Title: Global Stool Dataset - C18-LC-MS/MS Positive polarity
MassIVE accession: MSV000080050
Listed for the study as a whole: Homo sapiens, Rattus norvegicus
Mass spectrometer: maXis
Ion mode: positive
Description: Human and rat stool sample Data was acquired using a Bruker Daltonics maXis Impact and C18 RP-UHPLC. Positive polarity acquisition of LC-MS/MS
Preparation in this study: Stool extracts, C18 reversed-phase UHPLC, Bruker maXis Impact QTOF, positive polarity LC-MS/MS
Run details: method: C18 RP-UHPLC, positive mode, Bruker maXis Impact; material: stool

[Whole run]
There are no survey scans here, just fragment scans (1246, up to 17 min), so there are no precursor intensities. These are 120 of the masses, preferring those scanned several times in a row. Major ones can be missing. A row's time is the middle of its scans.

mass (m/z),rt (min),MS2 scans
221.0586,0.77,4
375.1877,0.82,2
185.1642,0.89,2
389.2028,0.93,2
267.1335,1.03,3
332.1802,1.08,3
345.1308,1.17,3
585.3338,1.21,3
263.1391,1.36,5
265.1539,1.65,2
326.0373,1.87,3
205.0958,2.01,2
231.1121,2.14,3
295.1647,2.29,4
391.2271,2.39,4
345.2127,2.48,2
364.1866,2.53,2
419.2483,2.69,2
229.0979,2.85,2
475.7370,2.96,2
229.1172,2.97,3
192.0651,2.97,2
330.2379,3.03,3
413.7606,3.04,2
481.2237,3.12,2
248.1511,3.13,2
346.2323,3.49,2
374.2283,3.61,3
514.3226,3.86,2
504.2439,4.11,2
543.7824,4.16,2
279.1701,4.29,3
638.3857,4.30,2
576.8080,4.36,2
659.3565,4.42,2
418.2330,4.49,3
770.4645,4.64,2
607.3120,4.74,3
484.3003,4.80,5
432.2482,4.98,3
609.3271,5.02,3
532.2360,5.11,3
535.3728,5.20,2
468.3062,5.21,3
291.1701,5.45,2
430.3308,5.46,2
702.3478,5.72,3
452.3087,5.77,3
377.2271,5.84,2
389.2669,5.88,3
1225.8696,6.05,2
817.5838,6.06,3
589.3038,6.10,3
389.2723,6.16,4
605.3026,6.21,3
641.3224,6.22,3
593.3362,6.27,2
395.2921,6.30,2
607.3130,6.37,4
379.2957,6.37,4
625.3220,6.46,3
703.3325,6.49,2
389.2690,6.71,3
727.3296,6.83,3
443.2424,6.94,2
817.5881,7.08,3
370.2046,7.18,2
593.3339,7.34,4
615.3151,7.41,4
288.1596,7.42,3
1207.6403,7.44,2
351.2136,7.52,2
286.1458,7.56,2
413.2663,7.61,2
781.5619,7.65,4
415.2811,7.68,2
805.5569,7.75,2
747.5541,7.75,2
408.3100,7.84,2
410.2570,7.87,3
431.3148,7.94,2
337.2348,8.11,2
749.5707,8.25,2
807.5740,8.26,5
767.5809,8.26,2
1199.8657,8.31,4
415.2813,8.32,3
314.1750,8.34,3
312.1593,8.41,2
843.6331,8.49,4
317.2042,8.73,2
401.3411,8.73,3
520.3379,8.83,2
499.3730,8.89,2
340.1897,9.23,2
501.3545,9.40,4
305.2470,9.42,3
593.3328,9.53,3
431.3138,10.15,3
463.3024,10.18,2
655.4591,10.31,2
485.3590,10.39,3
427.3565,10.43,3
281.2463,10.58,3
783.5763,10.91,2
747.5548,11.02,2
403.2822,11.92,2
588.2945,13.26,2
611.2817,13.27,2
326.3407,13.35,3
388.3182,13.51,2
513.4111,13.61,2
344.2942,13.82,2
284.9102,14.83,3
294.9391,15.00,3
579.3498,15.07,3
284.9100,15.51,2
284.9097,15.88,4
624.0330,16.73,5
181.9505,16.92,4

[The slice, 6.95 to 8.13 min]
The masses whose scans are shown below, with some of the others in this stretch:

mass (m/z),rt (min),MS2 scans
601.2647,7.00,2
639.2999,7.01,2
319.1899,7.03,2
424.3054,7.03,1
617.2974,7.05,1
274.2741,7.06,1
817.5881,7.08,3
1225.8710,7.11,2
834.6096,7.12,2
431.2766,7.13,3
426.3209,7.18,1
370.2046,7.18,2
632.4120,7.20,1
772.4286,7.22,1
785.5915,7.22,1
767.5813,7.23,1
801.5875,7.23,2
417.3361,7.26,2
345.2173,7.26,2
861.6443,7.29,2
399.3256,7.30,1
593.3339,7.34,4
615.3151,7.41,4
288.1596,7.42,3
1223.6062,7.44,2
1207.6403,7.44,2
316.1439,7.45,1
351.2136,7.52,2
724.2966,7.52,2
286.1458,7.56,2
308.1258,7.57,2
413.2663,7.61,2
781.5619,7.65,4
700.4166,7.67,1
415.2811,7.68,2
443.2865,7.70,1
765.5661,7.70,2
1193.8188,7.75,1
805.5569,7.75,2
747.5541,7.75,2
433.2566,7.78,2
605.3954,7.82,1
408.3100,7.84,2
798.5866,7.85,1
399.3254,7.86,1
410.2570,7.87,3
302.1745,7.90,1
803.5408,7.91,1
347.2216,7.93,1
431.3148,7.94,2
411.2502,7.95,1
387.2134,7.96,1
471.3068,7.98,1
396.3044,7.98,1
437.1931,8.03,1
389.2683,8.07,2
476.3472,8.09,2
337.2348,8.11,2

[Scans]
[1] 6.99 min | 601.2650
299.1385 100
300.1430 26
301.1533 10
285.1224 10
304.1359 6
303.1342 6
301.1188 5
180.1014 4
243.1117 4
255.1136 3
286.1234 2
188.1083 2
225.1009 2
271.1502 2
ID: Ion formula C33H37N4O7+; adduct and structure open.
Fragment ions:
180.1014 C10H14NO2+
285.1224 C16H17N2O3+
299.1385 C17H19N2O3+
301.1188 C16H17N2O4+
301.1533 C17H21N2O3+
303.1342 C16H19N2O4+

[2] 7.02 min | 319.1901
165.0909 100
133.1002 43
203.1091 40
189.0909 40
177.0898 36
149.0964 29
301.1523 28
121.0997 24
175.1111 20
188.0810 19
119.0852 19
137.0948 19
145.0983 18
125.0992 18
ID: C19H27O4+; most likely C19H26O4 as [M+H]+. No structure assigned.
Fragment ions:
119.0852 C9H11+
121.0997 C9H13+
133.1002 C10H13+
137.0948 C9H13O+
149.0964 C10H13O+
165.0909 C10H13O2+
175.1111 C12H15O+
177.0898 C11H13O2+
189.0909 C12H13O2+
Chance of each structure for C19H26O4 [M+H]+:
7% CC(=O)OCCCCC(C)=CCC1=C(C)C(=O)C(C)=C(C)C1=O
4% CC12CCC3(O)C(CCC4=C(O)C(=O)CCC43C)C1CCC2=O
89% not listed

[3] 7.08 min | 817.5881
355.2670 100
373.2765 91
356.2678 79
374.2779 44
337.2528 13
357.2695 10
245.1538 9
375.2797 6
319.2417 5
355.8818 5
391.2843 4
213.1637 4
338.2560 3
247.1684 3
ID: Ion formula C48H81O10+; adduct and structure open.

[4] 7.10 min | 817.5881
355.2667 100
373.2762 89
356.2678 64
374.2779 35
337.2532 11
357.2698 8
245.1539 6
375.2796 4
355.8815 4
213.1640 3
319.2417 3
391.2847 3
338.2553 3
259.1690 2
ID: Ion formula C48H81O10+; adduct and structure open.

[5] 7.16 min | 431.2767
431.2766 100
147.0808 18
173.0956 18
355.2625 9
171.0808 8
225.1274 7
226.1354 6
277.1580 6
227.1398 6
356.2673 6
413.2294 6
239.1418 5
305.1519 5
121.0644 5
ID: Best ion formula, uncertain: C24H40NaO5+. A better scan would help confirm this.
Fragment ions:
121.0644 C8H9O+
147.0808 C10H11O+
171.0808 C12H11O+
173.0956 C12H13O+
225.1274 C16H17O+
226.1354 C16H18O+•
227.1398 C14H20NaO+
239.1418 C15H20NaO+
356.2673 C22H37NaO2+•
431.2766 C24H40NaO5+ (precursor)

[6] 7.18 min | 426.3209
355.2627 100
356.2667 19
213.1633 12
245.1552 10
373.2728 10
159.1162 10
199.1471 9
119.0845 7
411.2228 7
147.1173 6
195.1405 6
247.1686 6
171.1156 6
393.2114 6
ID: Level 3: C24H40O5 | [M+NH4]+ | cholic acid or isomer | CC(CCC(=O)O)C1CCC2C3C(O)CC4CC(O)CCC4(C)C3CC(O)C12C.
Fragment ions:
119.0845 C9H11+
147.1173 C11H15+
159.1162 C12H15+
171.1156 C13H15+
199.1471 C15H19+
213.1633 C16H21+
355.2627 C24H35O2+
373.2728 C24H37O3+

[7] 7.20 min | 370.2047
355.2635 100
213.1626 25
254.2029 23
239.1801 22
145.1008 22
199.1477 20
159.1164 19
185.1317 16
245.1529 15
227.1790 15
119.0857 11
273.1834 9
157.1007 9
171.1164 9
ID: Best ion formula, uncertain: C19H32NO4S+. A better scan would help confirm this.
Fragment ions:
119.0857 C9H11+
145.1008 C11H13+
157.1007 C12H13+
159.1164 C12H15+
171.1164 C13H15+
185.1317 C14H17+
199.1477 C15H19+
213.1626 C16H21+
227.1790 C17H23+
239.1801 C18H23+
245.1529 C16H21O2+
273.1834 C18H25O2+

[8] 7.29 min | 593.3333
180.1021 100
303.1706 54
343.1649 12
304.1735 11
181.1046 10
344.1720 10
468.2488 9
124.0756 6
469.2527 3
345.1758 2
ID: [M+H]+ of C33H44N4O6; best candidate, uncertain: Urobilinogen, CCC1=C(C)C(Cc2[nH]c(Cc3[nH]c(CC4NC(=O)C(C)=C4CC)c(C)c3CCC(=O)O)c(CCC(=O)O)c2C)NC1=O. Class: Tetrapyrroles and derivatives.
Fragment ions:
124.0756 C7H10NO+
180.1021 C10H14NO2+
303.1706 C17H23N2O3+
343.1649 C19H23N2O4+
Chance of each structure for C33H44N4O6 [M+H]+:
69% Urobilinogen, CCC1=C(C)C(Cc2[nH]c(Cc3[nH]c(CC4NC(=O)C(C)=C4CC)c(C)c3CCC(=O)O)c(CCC(=O)O)c2C)NC1=O
6% CCC1=C(C)C(Cc2[nH]c(Cc3[nH]c(CC4NC(=O)C(CC)=C4C)c(C)c3CCC(=O)O)c(CCC(=O)O)c2C)NC1=O
25% not listed

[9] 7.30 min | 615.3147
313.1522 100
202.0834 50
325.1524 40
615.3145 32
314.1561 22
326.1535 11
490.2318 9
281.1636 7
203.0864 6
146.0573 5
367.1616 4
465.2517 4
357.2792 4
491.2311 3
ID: Appears at about the same time as scan 8, and together they fit one molecule, C33H44N4O6, as [M+H]+ there and [M+Na]+ here. [M+Na]+ of C33H44N4O6; best candidate, uncertain: Urobilinogen, CCC1=C(C)C(Cc2[nH]c(Cc3[nH]c(CC4NC(=O)C(C)=C4CC)c(C)c3CCC(=O)O)c(CCC(=O)O)c2C)NC1=O.
Fragment ions:
146.0573 C7H9NNaO+
615.3145 C33H44N4NaO6+ (precursor)
Chance of each structure for C33H44N4O6 [M+Na]+:
55% Urobilinogen, CCC1=C(C)C(Cc2[nH]c(Cc3[nH]c(CC4NC(=O)C(C)=C4CC)c(C)c3CCC(=O)O)c(CCC(=O)O)c2C)NC1=O
16% CCC1=C(C)C(Cc2[nH]c(Cc3[nH]c(CC4NC(=O)C(CC)=C4C)c(C)c3CCC(=O)O)c(CCC(=O)O)c2C)NC1=O
29% not listed

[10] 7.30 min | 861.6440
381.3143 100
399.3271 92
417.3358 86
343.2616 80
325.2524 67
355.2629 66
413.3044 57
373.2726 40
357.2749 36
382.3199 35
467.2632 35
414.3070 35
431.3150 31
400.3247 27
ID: No confident match or formula.

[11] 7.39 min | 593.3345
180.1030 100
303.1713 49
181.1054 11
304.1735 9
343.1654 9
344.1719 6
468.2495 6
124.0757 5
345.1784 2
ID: Ion formula C33H45N4O6+; adduct and structure open.

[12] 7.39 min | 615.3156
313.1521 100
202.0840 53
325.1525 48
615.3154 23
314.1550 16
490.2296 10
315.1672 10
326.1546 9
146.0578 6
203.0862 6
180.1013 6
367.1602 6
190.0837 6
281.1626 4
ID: Elutes with scan 8, and together they fit one molecule, C33H44N4O6, as [M+H]+ there and [M+Na]+ here. [M+Na]+ of C33H44N4O6; best candidate, uncertain: Urobilinogen, CCC1=C(C)C(Cc2[nH]c(Cc3[nH]c(CC4NC(=O)C(C)=C4CC)c(C)c3CCC(=O)O)c(CCC(=O)O)c2C)NC1=O.
Fragment ions:
146.0578 C7H9NNaO+
180.1013 C10H14NO2+
190.0837 C9H13NNaO2+
202.0840 C10H13NNaO2+
615.3154 C33H44N4NaO6+ (precursor)
Chance of each structure for C33H44N4O6 [M+Na]+:
57% Urobilinogen, CCC1=C(C)C(Cc2[nH]c(Cc3[nH]c(CC4NC(=O)C(C)=C4CC)c(C)c3CCC(=O)O)c(CCC(=O)O)c2C)NC1=O
16% CCC1=C(C)C(Cc2[nH]c(Cc3[nH]c(CC4NC(=O)C(CC)=C4C)c(C)c3CCC(=O)O)c(CCC(=O)O)c2C)NC1=O
27% not listed

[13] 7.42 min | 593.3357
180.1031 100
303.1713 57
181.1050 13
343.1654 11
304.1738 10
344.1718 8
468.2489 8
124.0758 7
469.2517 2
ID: Ion formula C33H45N4O6+; adduct and structure open.

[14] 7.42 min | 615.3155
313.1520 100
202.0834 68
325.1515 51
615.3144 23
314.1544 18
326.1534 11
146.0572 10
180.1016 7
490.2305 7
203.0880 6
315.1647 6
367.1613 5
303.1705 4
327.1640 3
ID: Comes out with scan 8, and together they fit one molecule, C33H44N4O6, as [M+H]+ there and [M+Na]+ here. [M+Na]+ of C33H44N4O6, probably Urobilinogen, CCC1=C(C)C(Cc2[nH]c(Cc3[nH]c(CC4NC(=O)C(C)=C4CC)c(C)c3CCC(=O)O)c(CCC(=O)O)c2C)NC1=O.
Fragment ions:
146.0572 C7H9NNaO+
180.1016 C10H14NO2+
202.0834 C10H13NNaO2+
615.3144 C33H44N4NaO6+ (precursor)
Chance of each structure for C33H44N4O6 [M+Na]+:
72% Urobilinogen, CCC1=C(C)C(Cc2[nH]c(Cc3[nH]c(CC4NC(=O)C(C)=C4CC)c(C)c3CCC(=O)O)c(CCC(=O)O)c2C)NC1=O
8% CCC1=C(C)C(Cc2[nH]c(Cc3[nH]c(CC4NC(=O)C(CC)=C4C)c(C)c3CCC(=O)O)c(CCC(=O)O)c2C)NC1=O
20% not listed

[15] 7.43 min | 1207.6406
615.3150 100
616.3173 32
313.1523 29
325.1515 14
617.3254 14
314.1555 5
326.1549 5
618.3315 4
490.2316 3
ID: Comes out with scan 14, and the two masses fit one molecule, C33H44N4O6, as [M+Na]+ there and [2M+Na]+ here. That would make the ion C66H88N8NaO12+.

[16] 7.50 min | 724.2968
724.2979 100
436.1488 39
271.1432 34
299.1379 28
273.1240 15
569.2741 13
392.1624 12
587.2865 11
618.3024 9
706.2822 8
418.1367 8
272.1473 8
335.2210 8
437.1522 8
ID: Precursor loses H2O to 706.2822.

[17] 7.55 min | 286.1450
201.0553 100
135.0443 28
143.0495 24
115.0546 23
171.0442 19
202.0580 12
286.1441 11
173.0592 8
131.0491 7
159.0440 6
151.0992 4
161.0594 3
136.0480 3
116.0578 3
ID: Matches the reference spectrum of Piperine. Formula C17H19NO3, ion [M+H]+, structure O=C(C=CC=Cc1ccc2c(c1)OCO2)N1CCCCC1. Stereochemistry is not determined.
Fragment ions:
115.0546 C9H7+
135.0443 C8H7O2+
143.0495 C10H7O+
159.0440 C10H7O2+
171.0442 C11H7O2+
173.0592 C11H9O2+ from *C=CC=Cc1ccc2c(c1)OCO2
201.0553 C12H9O3+ from *C(=O)C=CC=Cc1ccc2c(c1)OCO2
286.1441 C17H20NO3+ (precursor)

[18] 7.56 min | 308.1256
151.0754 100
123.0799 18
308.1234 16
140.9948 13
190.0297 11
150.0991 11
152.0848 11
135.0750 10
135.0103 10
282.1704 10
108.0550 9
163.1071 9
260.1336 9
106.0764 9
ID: Comes out with scan 17, and the two masses fit one molecule, C17H19NO3, as [M+H]+ there and [M+Na]+ here. [M+Na]+ of C17H19NO3; best candidate, uncertain: Piperine, O=C(C=CC=Cc1ccc2c(c1)OCO2)N1CCCCC1. Class: Benzodioxoles. Another ion of the same compound would help confirm this.
Fragment ions:
123.0799 C8H11O+
151.0754 C9H11O2+
308.1234 C17H19NNaO3+ (precursor)

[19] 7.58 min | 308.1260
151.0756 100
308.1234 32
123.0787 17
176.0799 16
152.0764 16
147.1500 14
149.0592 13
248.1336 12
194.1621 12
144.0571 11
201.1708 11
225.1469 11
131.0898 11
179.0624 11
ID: Comes out with scan 17, and together they fit one molecule, C17H19NO3, as [M+H]+ there and [M+Na]+ here. [M+Na]+ of C17H19NO3; best candidate, uncertain: Piperine, O=C(C=CC=Cc1ccc2c(c1)OCO2)N1CCCCC1. Another ion of the same compound would help confirm this.
Fragment ions:
123.0787 C6H12NaO+
144.0571 C10H8O+•
149.0592 C9H9O2+
151.0756 C9H11O2+
308.1234 C17H19NNaO3+ (precursor)

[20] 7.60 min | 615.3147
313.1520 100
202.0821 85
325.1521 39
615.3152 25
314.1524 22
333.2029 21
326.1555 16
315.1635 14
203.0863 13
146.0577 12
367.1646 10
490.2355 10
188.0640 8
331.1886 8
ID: This mass peaks at the same time as that of scan 8, and together they fit one molecule, C33H44N4O6, as [M+H]+ there and [M+Na]+ here. [M+Na]+ of C33H44N4O6; best candidate, uncertain: Urobilinogen, CCC1=C(C)C(Cc2[nH]c(Cc3[nH]c(CC4NC(=O)C(C)=C4CC)c(C)c3CCC(=O)O)c(CCC(=O)O)c2C)NC1=O.
Fragment ions:
146.0577 C7H9NNaO+
188.0640 C4H11N3NaO4+
615.3152 C33H44N4NaO6+ (precursor)
Chance of each structure for C33H44N4O6 [M+Na]+:
51% Urobilinogen, CCC1=C(C)C(Cc2[nH]c(Cc3[nH]c(CC4NC(=O)C(C)=C4CC)c(C)c3CCC(=O)O)c(CCC(=O)O)c2C)NC1=O
16% CCC1=C(C)C(Cc2[nH]c(Cc3[nH]c(CC4NC(=O)C(CC)=C4C)c(C)c3CCC(=O)O)c(CCC(=O)O)c2C)NC1=O
33% not listed

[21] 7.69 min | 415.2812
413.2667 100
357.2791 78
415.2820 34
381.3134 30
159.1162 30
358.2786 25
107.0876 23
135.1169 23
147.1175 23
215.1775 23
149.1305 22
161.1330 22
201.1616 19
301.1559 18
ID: Ion formula C24H40NaO4+; adduct and structure open. Class: Steroids and steroid derivatives.
Fragment ions:
135.1169 C10H15+
147.1175 C11H15+
159.1162 C12H15+
161.1330 C12H17+
357.2791 C24H37O2+
415.2820 C24H40NaO4+ (precursor)

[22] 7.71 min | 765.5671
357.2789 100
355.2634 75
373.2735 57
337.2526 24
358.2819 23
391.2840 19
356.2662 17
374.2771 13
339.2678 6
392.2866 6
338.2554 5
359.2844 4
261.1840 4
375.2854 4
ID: Best ion formula, uncertain: C48H77O7+.
Fragment ions:
337.2526 C24H33O+
339.2678 C24H35O+
355.2634 C24H35O2+
357.2789 C24H37O2+
373.2735 C24H37O3+
391.2840 C24H39O4+

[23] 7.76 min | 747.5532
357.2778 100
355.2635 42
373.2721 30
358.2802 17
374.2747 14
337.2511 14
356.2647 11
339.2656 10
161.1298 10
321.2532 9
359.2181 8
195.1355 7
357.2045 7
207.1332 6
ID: Tentatively CC(CCC(=O)O)C1CCC2C3C(O)CC4CC(OC(=O)CCC(C)C5CCC6C7C(O)CC8CC(O)CCC8(C)C7CC(O)C56C)CCC4(C)C3CCC12C or a related isomer (C48H78O8, [M+H-2H2O]+).
Fragment ions:
337.2511 C24H33O+
339.2656 C24H35O+
355.2635 C24H35O2+
357.2045 C22H29O4+
357.2778 C24H37O2+
359.2181 C22H31O4+
373.2721 C24H37O3+

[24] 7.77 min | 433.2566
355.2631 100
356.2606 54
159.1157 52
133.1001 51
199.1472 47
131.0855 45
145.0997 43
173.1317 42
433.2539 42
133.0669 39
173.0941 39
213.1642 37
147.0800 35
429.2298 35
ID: By mass alone: 131.0855 C10H11+.

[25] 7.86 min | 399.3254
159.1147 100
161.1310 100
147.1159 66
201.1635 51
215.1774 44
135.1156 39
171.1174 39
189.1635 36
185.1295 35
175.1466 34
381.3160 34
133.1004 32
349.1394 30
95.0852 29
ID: Ion formula C27H43O2+; adduct and structure open. Some main peaks are unassigned, so the spectrum may be mixed.

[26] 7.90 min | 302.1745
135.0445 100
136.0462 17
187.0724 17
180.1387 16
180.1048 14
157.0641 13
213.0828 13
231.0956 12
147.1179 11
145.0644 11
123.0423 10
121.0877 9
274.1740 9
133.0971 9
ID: C18H24NO3+; most likely C18H23NO3 as [M+H]+. No structure assigned.
Fragment ions:
135.0445 C8H7O2+
145.0644 C10H9O+
157.0641 C11H9O+
180.1387 C11H18NO+
Chance of each structure for C18H23NO3 [M+H]+:
13% O=C(C=CCCCCc1ccc2c(c1)OCO2)N1CCCC1
9% 7-(1,3-benzodioxol-5-yl)-N-isobutyl-2,6-heptadienamide, CC(C)CNC(=O)C=CCCC=Cc1ccc2c(c1)OCO2
6% Piperamide-C7:1, O=C(CCCCC=Cc1ccc2c(c1)OCO2)N1CCCC1
72% not listed

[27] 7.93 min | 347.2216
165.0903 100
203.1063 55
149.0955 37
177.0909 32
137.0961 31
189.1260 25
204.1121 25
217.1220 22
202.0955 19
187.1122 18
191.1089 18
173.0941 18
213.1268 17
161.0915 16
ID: C21H31O4+; most likely C21H30O4 as [M+H]+. No structure assigned.
Fragment ions:
137.0961 C9H13O+
149.0955 C10H13O+
165.0903 C10H13O2+
177.0909 C11H13O2+
187.1122 C13H15O+
189.1260 C13H17O+
203.1063 C13H15O2+
213.1268 C15H17O+
217.1220 C14H17O2+

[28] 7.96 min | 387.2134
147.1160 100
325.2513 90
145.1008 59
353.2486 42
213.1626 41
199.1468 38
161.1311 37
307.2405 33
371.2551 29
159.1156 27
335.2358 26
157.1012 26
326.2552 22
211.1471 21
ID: Best ion formula, uncertain: C21H32NaO5+.
Fragment ions:
145.1008 C11H13+
147.1160 C11H15+
157.1012 C12H13+
159.1156 C12H15+
161.1311 C12H17+
211.1471 C16H19+
213.1626 C16H21+
Chance of each structure for C21H32O5 [M+Na]+:
28% Tetrahydrocortisone, CC12CCC(O)CC1CCC1C2C(=O)CC2(C)C1CCC2(O)C(=O)CO
22% 3a,11b,21-Trihydroxy-20-oxo-5b-pregnan-18-al, CC12CCC(O)CC1CCC1C2C(O)CC2(C=O)C(C(=O)CO)CCC12
7% Tetrahydroaldosterone, CC12CCC(O)CC1CCC1C2C2CC3(C(O)O2)C(C(=O)CO)CCC13
43% not listed

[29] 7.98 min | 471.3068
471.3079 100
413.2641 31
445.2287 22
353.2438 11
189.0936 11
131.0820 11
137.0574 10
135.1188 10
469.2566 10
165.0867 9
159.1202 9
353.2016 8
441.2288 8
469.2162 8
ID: Best ion formula, uncertain: C27H44NaO5+.

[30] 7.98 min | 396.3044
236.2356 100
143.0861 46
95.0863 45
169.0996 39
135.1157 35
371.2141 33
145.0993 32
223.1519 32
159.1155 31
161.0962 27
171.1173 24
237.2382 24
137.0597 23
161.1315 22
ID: By mass alone: 171.1173 C13H15+, 143.0861 C11H11+, 95.0863 C7H11+.

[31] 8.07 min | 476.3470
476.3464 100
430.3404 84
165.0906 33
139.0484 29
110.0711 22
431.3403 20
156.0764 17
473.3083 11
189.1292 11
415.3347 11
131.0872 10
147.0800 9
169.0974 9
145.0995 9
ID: Best ion formula, uncertain: C27H46N3O4+.
Fragment ions:
110.0711 C5H8N3+
147.0800 C10H11O+
156.0764 C6H10N3O2+
165.0906 C10H13O2+
169.0974 C8H13N2O2+
430.3404 C26H44N3O2+
476.3464 C27H46N3O4+ (precursor)

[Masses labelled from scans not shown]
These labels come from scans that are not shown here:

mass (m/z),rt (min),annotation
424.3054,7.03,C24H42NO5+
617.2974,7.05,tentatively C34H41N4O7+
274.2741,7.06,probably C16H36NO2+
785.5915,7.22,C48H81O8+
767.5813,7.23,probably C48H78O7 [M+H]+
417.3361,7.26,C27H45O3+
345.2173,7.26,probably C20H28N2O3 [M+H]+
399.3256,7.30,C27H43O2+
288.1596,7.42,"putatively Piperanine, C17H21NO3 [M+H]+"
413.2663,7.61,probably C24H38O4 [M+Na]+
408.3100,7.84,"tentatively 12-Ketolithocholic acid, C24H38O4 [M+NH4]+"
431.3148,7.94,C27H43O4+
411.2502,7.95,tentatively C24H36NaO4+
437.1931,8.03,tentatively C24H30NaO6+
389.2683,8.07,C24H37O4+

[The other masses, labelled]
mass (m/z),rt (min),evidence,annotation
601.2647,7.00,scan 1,C33H37N4O7+
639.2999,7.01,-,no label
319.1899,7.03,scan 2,probably C19H26O4 [M+H]+
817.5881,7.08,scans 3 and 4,probably C48H81O10+
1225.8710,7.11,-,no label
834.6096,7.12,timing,probably [2M+NH4]+ of the molecule that gives 426.3209 (tentatively cholic acid or an isomer)
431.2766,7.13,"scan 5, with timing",probably [M+Na]+ of the molecule that gives 426.3209 (tentatively cholic acid or an isomer)
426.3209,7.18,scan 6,"tentatively cholic acid or an isomer, C24H40O5 [M+NH4]+"
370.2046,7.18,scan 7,tentatively C19H32NO4S+
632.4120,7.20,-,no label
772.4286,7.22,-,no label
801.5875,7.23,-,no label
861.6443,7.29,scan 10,no label
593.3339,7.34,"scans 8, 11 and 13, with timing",probably [M+H]+ of the molecule that gives 615.3151 (likely Urobilinogen)
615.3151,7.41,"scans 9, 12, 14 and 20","likely Urobilinogen, C33H44N4O6 [M+Na]+"
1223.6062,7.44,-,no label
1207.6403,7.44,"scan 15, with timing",probably [2M+Na]+ of the molecule that gives 615.3151 (likely Urobilinogen)
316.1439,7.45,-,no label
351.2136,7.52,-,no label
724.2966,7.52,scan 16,no label
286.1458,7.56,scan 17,"putatively Piperine, C17H19NO3 [M+H]+"
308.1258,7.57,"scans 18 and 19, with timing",probably [M+Na]+ of the molecule that gives 286.1458 (putatively Piperine)
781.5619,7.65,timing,probably [2M+H]+ of the molecule that gives 413.2663 (C24H38O4)
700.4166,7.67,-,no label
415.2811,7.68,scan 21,C24H40NaO4+
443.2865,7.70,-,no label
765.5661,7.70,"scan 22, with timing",probably [M+H-H2O]+ of the molecule that gives 747.5541 (C48H78O8)
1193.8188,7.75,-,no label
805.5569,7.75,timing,probably [M+Na]+ of the molecule that gives 747.5541 (C48H78O8)
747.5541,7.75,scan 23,"tentatively CC(CCC(=O)O)C1CCC2C3C(O)CC4CC(OC(=O)CCC(C)C5CCC6C7C(O)CC8CC(O)CCC8(C)C7CC(O)C56C)CCC4(C)C3CCC12C or an isomer, C48H78O8 [M+H-2H2O]+"
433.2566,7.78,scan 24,no label
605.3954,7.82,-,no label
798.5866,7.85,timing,probably [2M+NH4]+ of the molecule that gives 408.3100 (tentatively 12-Ketolithocholic acid)
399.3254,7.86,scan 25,probably C27H43O2+ (the spectrum may be mixed)
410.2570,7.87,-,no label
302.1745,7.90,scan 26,probably C18H23NO3 [M+H]+
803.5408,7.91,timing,probably [2M+Na]+ of the molecule that gives 408.3100 (tentatively 12-Ketolithocholic acid)
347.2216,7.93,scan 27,probably C21H30O4 [M+H]+
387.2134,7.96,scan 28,tentatively C21H32NaO5+
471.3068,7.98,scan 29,tentatively C27H44NaO5+
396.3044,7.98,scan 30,no label
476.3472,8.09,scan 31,tentatively C27H46N3O4+
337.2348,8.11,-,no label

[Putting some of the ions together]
- At 7.18 min, 3 masses probably come from one molecule, tentatively cholic acid or an isomer (C24H40O5): 426.3209 [M+NH4]+, 431.2766 [M+Na]+ and 834.6096 [2M+NH4]+.
- At 7.41 min, 3 masses probably come from one molecule, likely Urobilinogen (C33H44N4O6): 615.3151 [M+Na]+, 593.3339 [M+H]+ and 1207.6403 [2M+Na]+.
- At 7.56 min, 2 masses probably come from one molecule, putatively Piperine (C17H19NO3): 286.1458 [M+H]+ and 308.1258 [M+Na]+.
- At 7.61 min, 2 masses probably come from one molecule, C24H38O4: 413.2663 [M+Na]+ and 781.5619 [2M+H]+.
- At 7.75 min, 3 masses probably come from one molecule, tentatively CC(CCC(=O)O)C1CCC2C3C(O)CC4CC(OC(=O)CCC(C)C5CCC6C7C(O)CC8CC(O)CCC8(C)C7CC(O)C56C)CCC4(C)C3CCC12C or an isomer (C48H78O8): 747.5541 [M+H-2H2O]+, 805.5569 [M+Na]+ and 765.5661 [M+H-H2O]+.
- At 7.84 min, 3 masses probably come from one molecule, tentatively 12-Ketolithocholic acid (C24H38O4): 408.3100 [M+NH4]+, 803.5408 [2M+Na]+ and 798.5866 [2M+NH4]+.